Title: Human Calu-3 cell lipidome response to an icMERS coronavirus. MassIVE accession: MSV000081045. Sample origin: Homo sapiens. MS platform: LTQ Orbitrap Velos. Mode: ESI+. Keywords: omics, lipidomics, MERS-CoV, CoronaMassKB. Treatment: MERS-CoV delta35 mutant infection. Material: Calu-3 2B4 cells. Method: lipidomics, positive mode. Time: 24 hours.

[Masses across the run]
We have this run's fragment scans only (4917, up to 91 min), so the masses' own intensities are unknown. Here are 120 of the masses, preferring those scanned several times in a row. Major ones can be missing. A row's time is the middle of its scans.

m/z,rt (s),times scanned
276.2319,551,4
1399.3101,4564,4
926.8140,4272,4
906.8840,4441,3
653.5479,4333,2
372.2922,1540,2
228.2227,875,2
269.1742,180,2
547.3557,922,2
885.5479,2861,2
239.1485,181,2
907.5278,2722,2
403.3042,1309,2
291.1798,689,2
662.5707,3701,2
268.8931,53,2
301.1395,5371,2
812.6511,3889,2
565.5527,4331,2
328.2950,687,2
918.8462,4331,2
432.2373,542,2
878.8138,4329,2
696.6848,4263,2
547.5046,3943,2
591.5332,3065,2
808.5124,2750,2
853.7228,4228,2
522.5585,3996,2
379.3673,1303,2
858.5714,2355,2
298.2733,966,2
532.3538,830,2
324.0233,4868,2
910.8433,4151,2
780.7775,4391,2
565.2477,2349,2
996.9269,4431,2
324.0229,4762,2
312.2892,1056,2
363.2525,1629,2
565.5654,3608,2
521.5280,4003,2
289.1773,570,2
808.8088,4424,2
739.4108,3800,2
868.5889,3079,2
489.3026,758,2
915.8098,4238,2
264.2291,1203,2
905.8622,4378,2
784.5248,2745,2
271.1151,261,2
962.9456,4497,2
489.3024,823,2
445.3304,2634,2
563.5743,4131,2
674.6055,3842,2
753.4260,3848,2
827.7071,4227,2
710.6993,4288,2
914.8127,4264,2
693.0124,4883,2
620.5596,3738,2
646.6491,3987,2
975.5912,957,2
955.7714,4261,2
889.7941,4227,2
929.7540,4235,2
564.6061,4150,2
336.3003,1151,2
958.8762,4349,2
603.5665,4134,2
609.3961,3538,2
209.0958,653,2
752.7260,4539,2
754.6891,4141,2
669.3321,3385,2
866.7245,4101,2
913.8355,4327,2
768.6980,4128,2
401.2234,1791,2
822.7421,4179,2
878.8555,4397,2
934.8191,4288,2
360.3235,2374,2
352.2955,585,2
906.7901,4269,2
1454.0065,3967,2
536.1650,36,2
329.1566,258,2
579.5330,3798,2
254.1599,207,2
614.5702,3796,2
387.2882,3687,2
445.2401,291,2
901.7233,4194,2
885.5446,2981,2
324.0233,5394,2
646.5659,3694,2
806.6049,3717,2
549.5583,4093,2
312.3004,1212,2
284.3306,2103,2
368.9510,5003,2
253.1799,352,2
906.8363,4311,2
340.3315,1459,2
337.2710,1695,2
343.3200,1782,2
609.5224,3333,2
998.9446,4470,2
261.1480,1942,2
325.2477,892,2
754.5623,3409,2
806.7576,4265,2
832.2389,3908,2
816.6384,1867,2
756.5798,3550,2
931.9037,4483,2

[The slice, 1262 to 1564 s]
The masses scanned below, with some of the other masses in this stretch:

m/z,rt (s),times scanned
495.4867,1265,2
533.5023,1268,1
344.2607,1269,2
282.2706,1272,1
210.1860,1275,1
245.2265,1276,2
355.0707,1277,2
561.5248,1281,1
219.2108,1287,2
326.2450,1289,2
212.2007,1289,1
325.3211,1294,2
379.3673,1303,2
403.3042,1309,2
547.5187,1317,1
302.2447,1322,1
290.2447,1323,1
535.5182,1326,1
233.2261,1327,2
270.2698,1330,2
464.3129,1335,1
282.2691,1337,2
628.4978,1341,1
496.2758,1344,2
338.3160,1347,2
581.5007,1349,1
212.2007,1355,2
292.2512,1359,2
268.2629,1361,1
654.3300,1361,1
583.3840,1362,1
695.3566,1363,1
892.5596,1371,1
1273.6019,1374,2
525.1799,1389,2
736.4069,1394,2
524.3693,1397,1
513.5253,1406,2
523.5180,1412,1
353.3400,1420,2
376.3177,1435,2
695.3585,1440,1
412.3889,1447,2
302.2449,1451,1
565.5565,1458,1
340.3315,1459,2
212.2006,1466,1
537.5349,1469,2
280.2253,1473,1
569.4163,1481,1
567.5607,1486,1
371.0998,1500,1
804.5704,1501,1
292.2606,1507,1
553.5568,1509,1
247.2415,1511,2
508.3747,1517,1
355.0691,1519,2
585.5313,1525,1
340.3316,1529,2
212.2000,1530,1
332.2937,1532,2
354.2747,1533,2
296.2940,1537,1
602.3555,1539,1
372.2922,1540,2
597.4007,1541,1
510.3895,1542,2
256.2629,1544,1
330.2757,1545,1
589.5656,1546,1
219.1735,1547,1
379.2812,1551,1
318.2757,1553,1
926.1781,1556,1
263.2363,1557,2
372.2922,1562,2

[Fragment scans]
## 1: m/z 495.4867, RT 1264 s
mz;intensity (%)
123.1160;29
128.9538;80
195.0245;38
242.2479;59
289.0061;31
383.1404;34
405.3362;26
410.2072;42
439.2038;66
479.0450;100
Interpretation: Best ion formula, uncertain: C31H63N2O2+. A better scan would help confirm this.

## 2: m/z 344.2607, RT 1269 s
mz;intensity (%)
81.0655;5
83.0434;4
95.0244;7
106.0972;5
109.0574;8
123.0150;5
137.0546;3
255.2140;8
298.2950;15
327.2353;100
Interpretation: Best ion formula, uncertain: C19H38NO2S+.
Fragment ions:
255.2140 = C16H31S+ loss of C3H7NO2
327.2353 = C19H35O2S+ loss of NH3

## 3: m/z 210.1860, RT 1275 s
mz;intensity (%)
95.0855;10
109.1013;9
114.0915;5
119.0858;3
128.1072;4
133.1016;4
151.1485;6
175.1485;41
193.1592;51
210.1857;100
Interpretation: Tentatively the lipid FA 13:2 amide (C13H23NO, [M+H]+).
Fragment ions:
95.0855 = C7H11+
109.1013 = C8H13+
114.0915 = C6H12NO+ loss of C7H12
128.1072 = C7H14NO+ loss of C6H10
133.1016 = C10H13+
151.1485 = C11H19+ loss of C2H5NO
175.1485 = C13H19+ loss of H2O + NH3
193.1592 = C13H21O+ loss of NH3
210.1857 = C13H24NO+ (precursor)

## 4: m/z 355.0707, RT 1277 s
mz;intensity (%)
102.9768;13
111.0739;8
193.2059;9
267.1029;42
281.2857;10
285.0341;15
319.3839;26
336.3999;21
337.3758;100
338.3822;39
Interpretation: Reads as siloxane background ion. A better scan would help confirm this.

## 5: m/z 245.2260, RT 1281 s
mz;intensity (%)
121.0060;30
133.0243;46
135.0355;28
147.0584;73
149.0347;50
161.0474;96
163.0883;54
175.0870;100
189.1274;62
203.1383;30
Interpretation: Composition C18H29+; not identified further. May be an in-source fragment. Some main peaks are unassigned, so the spectrum may be mixed.

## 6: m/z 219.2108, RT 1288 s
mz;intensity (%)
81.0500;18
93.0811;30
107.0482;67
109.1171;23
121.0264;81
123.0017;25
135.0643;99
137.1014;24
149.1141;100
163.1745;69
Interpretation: Composition C16H27+; not identified further. A better scan would help confirm this. Some main peaks are unassigned, so the spectrum may be mixed.

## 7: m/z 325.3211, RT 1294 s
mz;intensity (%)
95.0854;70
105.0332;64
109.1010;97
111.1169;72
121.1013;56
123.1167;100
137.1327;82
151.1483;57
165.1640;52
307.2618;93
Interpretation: Best ion formula, uncertain: C20H41N2O+. A better scan would help confirm this.
Fragment ions:
95.0854 = C7H11+
109.1010 = C8H13+
111.1169 = C8H15+
121.1013 = C9H13+
123.1167 = C9H15+
137.1327 = C10H17+
151.1483 = C11H19+
165.1640 = C12H21+

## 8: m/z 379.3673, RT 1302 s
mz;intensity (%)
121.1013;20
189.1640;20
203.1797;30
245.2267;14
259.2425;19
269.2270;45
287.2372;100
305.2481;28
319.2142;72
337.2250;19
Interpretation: Best ion formula, uncertain: C24H47N2O+. A better scan would help confirm this. Some main peaks are unassigned, so the spectrum may be mixed.

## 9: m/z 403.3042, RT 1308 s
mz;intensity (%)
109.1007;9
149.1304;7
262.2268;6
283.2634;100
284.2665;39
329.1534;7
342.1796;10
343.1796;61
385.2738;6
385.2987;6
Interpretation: Best ion formula, uncertain: C22H43O6+. A better scan would help confirm this.

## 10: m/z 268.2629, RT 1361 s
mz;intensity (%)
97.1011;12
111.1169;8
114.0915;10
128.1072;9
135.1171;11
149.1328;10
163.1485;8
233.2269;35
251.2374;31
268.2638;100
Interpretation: Tentatively the lipid FA 17:1 amide (C17H33NO, [M+H]+).
Fragment ions:
97.1011 = C7H13+
111.1169 = C8H15+
114.0915 = C6H12NO+
128.1072 = C7H14NO+
135.1171 = C10H15+
233.2269 = C17H29+ loss of H2O + NH3
251.2374 = C17H31O+ loss of NH3
268.2638 = C17H34NO+ (precursor)

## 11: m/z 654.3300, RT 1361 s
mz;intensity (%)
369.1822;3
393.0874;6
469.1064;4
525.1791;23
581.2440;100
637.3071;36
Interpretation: Best ion formula, uncertain: C33H54NO8P2+.
Possible structures for C33H50O8P2 [M+NH4]+ (probability):
CC(C)(C)c1ccc(OP2(=O)OCC3(CO2)COP(=O)(Oc2ccc(C(C)(C)C)cc2C(C)(C)C)OC3)c(C(C)(C)C)c1 0.33
other 0.67
Fragment ions:
393.0874 = C15H23O8P2+
525.1791 = C25H35O8P2+
581.2440 = C29H43O8P2+ loss of C4H11N
637.3071 = C33H51O8P2+ loss of NH3

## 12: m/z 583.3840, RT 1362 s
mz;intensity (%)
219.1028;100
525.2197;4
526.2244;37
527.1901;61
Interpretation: [M+NH4]+ of C33H47N3O5; best candidate, uncertain: CC(C)(C)c1cc(Cn2c(=O)[nH]c(=O)n(Cc3cc(C(C)(C)C)c(O)c(C(C)(C)C)c3)c2=O)cc(C(C)(C)C)c1O. This ion alone may not settle the call.
Fragment ions:
219.1028 = C13H15O3+

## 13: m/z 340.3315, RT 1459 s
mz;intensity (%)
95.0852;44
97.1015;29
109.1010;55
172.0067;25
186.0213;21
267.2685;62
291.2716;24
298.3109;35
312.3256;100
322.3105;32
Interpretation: Small ions: 109.1010 C8H13+, 97.1015 C7H13+, 95.0852 C7H11+. Candidate ion formulas, none certain: C20H42N3O+, score 0.39. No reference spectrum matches.

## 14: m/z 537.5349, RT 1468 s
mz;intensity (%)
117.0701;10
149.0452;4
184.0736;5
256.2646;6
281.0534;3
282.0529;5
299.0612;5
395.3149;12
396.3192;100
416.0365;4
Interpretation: Best ion formula, uncertain: C34H69N2O2+. A better scan would help confirm this. Some main peaks are unassigned, so the spectrum may be mixed.

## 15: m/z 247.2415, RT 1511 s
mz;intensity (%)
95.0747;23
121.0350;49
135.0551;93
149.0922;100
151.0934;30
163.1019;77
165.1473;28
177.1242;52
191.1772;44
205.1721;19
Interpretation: Composition C18H31+; not identified further. A better scan would help confirm this. Some main peaks are unassigned, so the spectrum may be mixed.

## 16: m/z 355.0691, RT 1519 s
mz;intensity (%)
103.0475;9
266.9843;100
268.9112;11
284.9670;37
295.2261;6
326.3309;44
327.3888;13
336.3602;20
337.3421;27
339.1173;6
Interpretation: Reads as siloxane background ion. A better scan would help confirm this.

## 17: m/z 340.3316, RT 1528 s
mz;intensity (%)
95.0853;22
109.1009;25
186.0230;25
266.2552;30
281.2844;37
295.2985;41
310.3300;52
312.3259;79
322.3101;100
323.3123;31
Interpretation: Small ions: 109.1009 C8H13+, 95.0853 C7H11+. Formula: undetermined. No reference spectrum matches.

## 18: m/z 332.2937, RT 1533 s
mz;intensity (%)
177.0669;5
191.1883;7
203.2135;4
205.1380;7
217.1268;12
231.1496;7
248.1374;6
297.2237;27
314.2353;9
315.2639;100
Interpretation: Composition C22H38NO+; not identified further. A better scan would help confirm this.

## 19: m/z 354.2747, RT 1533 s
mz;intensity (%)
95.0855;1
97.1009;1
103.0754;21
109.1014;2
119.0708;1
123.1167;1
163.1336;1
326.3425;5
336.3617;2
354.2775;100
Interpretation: Composition C22H37NNaO+; not identified further. This ion alone may not settle the call.

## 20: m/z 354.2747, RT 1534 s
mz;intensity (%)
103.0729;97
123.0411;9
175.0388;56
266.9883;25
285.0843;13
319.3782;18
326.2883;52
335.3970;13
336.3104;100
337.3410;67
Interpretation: Best ion formula, uncertain: C22H37NNaO+. This ion alone may not settle the call. Some main peaks are unassigned, so the spectrum may be mixed.

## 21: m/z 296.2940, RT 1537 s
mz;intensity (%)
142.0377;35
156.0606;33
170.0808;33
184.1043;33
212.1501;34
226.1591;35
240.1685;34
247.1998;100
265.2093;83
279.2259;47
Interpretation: Best ion formula, uncertain: C19H38NO+. A better scan would help confirm this. Some main peaks are unassigned, so the spectrum may be mixed.

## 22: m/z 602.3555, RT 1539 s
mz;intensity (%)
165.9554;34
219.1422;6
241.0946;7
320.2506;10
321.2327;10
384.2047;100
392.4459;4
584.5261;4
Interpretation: [M+Na]+ of C34H49N3O5, probably Cn1c(=O)n(Cc2cc(C(C)(C)C)c(O)c(C(C)(C)C)c2)c(=O)n(Cc2cc(C(C)(C)C)c(O)c(C(C)(C)C)c2)c1=O. A better scan would help confirm this.
Possible structures for C34H49N3O5 [M+Na]+ (probability):
Cn1c(=O)n(Cc2cc(C(C)(C)C)c(O)c(C(C)(C)C)c2)c(=O)n(Cc2cc(C(C)(C)C)c(O)c(C(C)(C)C)c2)c1=O 0.73
other 0.27
Fragment ions:
241.0946 = C12H14N2NaO2+
321.2327 = C22H29N2+
384.2047 = C23H27N3NaO+

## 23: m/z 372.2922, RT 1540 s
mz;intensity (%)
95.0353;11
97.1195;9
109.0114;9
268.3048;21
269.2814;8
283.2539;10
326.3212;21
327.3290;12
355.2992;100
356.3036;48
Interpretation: Composition C21H42NO2S+; not identified further. A better scan would help confirm this. Some main peaks are unassigned, so the spectrum may be mixed.

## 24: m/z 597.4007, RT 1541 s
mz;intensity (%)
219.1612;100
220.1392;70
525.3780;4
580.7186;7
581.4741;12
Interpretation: Appears at about the same time as scan 22, and the two masses fit one molecule, C34H49N3O5, as [M+Na]+ there and [M+NH4]+ here. [M+NH4]+ of C34H49N3O5; best candidate, uncertain: Cn1c(=O)n(Cc2cc(C(C)(C)C)c(O)c(C(C)(C)C)c2)c(=O)n(Cc2cc(C(C)(C)C)c(O)c(C(C)(C)C)c2)c1=O. This ion alone may not settle the call.
Fragment ions:
219.1612 = C12H19N4+

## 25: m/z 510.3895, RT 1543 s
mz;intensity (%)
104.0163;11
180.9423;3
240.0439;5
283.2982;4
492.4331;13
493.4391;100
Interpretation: Best ion formula, uncertain: C26H57NO6P+. A better scan would help confirm this. Some main peaks are unassigned, so the spectrum may be mixed.

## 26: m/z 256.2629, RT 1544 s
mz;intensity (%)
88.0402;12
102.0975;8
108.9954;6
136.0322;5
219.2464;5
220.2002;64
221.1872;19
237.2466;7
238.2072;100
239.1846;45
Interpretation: Best ion formula, uncertain: C16H34NO+. Some main peaks are unassigned, so the spectrum may be mixed.

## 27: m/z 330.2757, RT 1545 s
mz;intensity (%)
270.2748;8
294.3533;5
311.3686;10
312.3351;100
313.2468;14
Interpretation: Composition C20H37NNaO+; not identified further. This ion alone may not settle the call. Some main peaks are unassigned, so the spectrum may be mixed.

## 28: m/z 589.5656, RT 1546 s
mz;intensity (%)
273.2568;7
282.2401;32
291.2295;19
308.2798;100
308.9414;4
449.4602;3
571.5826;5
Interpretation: Best ion formula, uncertain: C38H73N2O2+. A better scan would help confirm this.

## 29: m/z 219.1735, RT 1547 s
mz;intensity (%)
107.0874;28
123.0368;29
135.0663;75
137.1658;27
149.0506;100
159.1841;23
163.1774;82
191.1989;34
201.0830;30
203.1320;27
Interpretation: Best ion formula, uncertain: C15H23O+. A better scan would help confirm this. Some main peaks are unassigned, so the spectrum may be mixed.

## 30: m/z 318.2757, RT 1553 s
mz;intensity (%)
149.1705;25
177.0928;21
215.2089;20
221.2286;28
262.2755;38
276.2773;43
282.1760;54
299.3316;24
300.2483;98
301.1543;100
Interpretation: Best ion formula, uncertain: C19H37NNaO+. This ion alone may not settle the call. Some main peaks are unassigned, so the spectrum may be mixed.

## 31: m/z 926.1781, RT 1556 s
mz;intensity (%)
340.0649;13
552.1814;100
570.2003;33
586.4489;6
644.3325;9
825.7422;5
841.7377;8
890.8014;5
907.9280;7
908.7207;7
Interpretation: Best ion formula, uncertain: C28H47N7O20P3S+.

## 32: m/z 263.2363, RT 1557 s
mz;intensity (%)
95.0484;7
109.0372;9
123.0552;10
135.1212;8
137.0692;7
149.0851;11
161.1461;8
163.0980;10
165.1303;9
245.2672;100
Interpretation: Composition C18H31O+; not identified further. A better scan would help confirm this. Some main peaks are unassigned, so the spectrum may be mixed.

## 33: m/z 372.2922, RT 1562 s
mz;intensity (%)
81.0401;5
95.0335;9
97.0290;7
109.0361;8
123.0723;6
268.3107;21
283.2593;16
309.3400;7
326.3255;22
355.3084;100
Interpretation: Composition C21H42NO2S+; not identified further. A better scan would help confirm this. Some main peaks are unassigned, so the spectrum may be mixed.

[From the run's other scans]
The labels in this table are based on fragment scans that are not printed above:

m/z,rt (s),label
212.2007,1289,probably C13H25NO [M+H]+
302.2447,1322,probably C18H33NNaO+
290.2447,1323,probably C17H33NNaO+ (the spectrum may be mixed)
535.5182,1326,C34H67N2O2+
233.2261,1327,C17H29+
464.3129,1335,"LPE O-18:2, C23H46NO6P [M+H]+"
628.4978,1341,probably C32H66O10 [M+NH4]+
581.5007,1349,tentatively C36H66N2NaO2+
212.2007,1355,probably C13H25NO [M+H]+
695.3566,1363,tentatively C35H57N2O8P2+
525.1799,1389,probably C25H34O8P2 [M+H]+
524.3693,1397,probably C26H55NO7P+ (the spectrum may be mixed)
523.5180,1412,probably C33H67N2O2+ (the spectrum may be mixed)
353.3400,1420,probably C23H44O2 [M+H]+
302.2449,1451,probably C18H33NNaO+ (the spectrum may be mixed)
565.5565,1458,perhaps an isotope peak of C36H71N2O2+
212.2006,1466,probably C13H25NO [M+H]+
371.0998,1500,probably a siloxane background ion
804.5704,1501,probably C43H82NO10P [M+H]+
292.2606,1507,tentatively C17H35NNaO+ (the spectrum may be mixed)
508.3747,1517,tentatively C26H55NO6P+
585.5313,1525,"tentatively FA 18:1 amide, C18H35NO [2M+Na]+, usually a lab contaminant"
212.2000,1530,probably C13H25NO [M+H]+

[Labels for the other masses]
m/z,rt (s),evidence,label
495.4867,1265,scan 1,tentatively C31H63N2O2+
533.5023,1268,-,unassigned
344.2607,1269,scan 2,tentatively C19H38NO2S+
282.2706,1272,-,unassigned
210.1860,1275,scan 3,"tentatively FA 13:2 amide, C13H23NO [M+H]+"
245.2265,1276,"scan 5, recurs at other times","probably C18H29+ (the spectrum may be mixed) (perhaps background, or a peak's tail)"
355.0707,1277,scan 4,probably a siloxane background ion
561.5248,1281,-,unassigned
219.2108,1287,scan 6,probably C16H27+ (the spectrum may be mixed)
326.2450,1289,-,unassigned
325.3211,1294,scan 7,tentatively C20H41N2O+
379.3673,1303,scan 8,tentatively C24H47N2O+ (the spectrum may be mixed)
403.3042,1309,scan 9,tentatively C22H43O6+
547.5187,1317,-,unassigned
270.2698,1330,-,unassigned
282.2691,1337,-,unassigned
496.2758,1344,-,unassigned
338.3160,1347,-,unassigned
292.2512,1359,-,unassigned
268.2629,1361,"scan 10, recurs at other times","tentatively FA 17:1 amide, C17H33NO [M+H]+, usually a lab contaminant (perhaps background, or a peak's tail)"
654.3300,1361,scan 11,tentatively C33H54NO8P2+
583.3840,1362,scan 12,"tentatively CC(C)(C)c1cc(Cn2c(=O)[nH]c(=O)n(Cc3cc(C(C)(C)C)c(O)c(C(C)(C)C)c3)c2=O)cc(C(C)(C)C)c1O, C33H47N3O5 [M+NH4]+, usually a lab contaminant"
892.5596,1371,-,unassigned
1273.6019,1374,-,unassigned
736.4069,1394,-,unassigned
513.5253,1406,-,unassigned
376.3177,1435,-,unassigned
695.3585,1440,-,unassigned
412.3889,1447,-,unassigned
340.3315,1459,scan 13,unassigned
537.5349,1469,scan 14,tentatively C34H69N2O2+ (the spectrum may be mixed)
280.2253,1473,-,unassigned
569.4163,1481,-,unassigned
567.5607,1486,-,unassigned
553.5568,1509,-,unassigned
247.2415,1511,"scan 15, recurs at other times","probably C18H31+ (the spectrum may be mixed) (perhaps background, or a peak's tail)"
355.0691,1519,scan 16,probably a siloxane background ion
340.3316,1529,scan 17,unassigned
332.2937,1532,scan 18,probably C22H38NO+
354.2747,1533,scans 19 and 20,probably C22H37NNaO+
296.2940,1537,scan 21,tentatively C19H38NO+ (the spectrum may be mixed)
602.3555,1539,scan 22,"likely Cn1c(=O)n(Cc2cc(C(C)(C)C)c(O)c(C(C)(C)C)c2)c(=O)n(Cc2cc(C(C)(C)C)c(O)c(C(C)(C)C)c2)c1=O, C34H49N3O5 [M+Na]+, usually a lab contaminant"
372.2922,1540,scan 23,probably C21H42NO2S+ (the spectrum may be mixed)
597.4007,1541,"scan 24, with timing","probably [M+NH4]+ of the molecule that gives 602.3555 (C34H49N3O5), usually a lab contaminant"
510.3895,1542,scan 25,tentatively C26H57NO6P+ (the spectrum may be mixed)
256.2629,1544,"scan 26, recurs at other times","tentatively C16H34NO+ (the spectrum may be mixed) (perhaps background, or a peak's tail)"
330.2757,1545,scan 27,probably C20H37NNaO+ (the spectrum may be mixed)
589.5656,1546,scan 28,tentatively C38H73N2O2+
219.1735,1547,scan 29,tentatively C15H23O+ (the spectrum may be mixed)
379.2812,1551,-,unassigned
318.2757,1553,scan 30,tentatively C19H37NNaO+ (the spectrum may be mixed)
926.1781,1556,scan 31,tentatively C28H47N7O20P3S+
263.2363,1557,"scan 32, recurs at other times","probably C18H31O+ (the spectrum may be mixed) (perhaps background, or a peak's tail)"
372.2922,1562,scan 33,probably C21H42NO2S+ (the spectrum may be mixed)

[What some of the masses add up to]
- At 1539 s, 2 masses probably come from one molecule, likely Cn1c(=O)n(Cc2cc(C(C)(C)C)c(O)c(C(C)(C)C)c2)c(=O)n(Cc2cc(C(C)(C)C)c(O)c(C(C)(C)C)c2)c1=O (C34H49N3O5), usually a lab contaminant: 602.3555 [M+Na]+ and 597.4007 [M+NH4]+.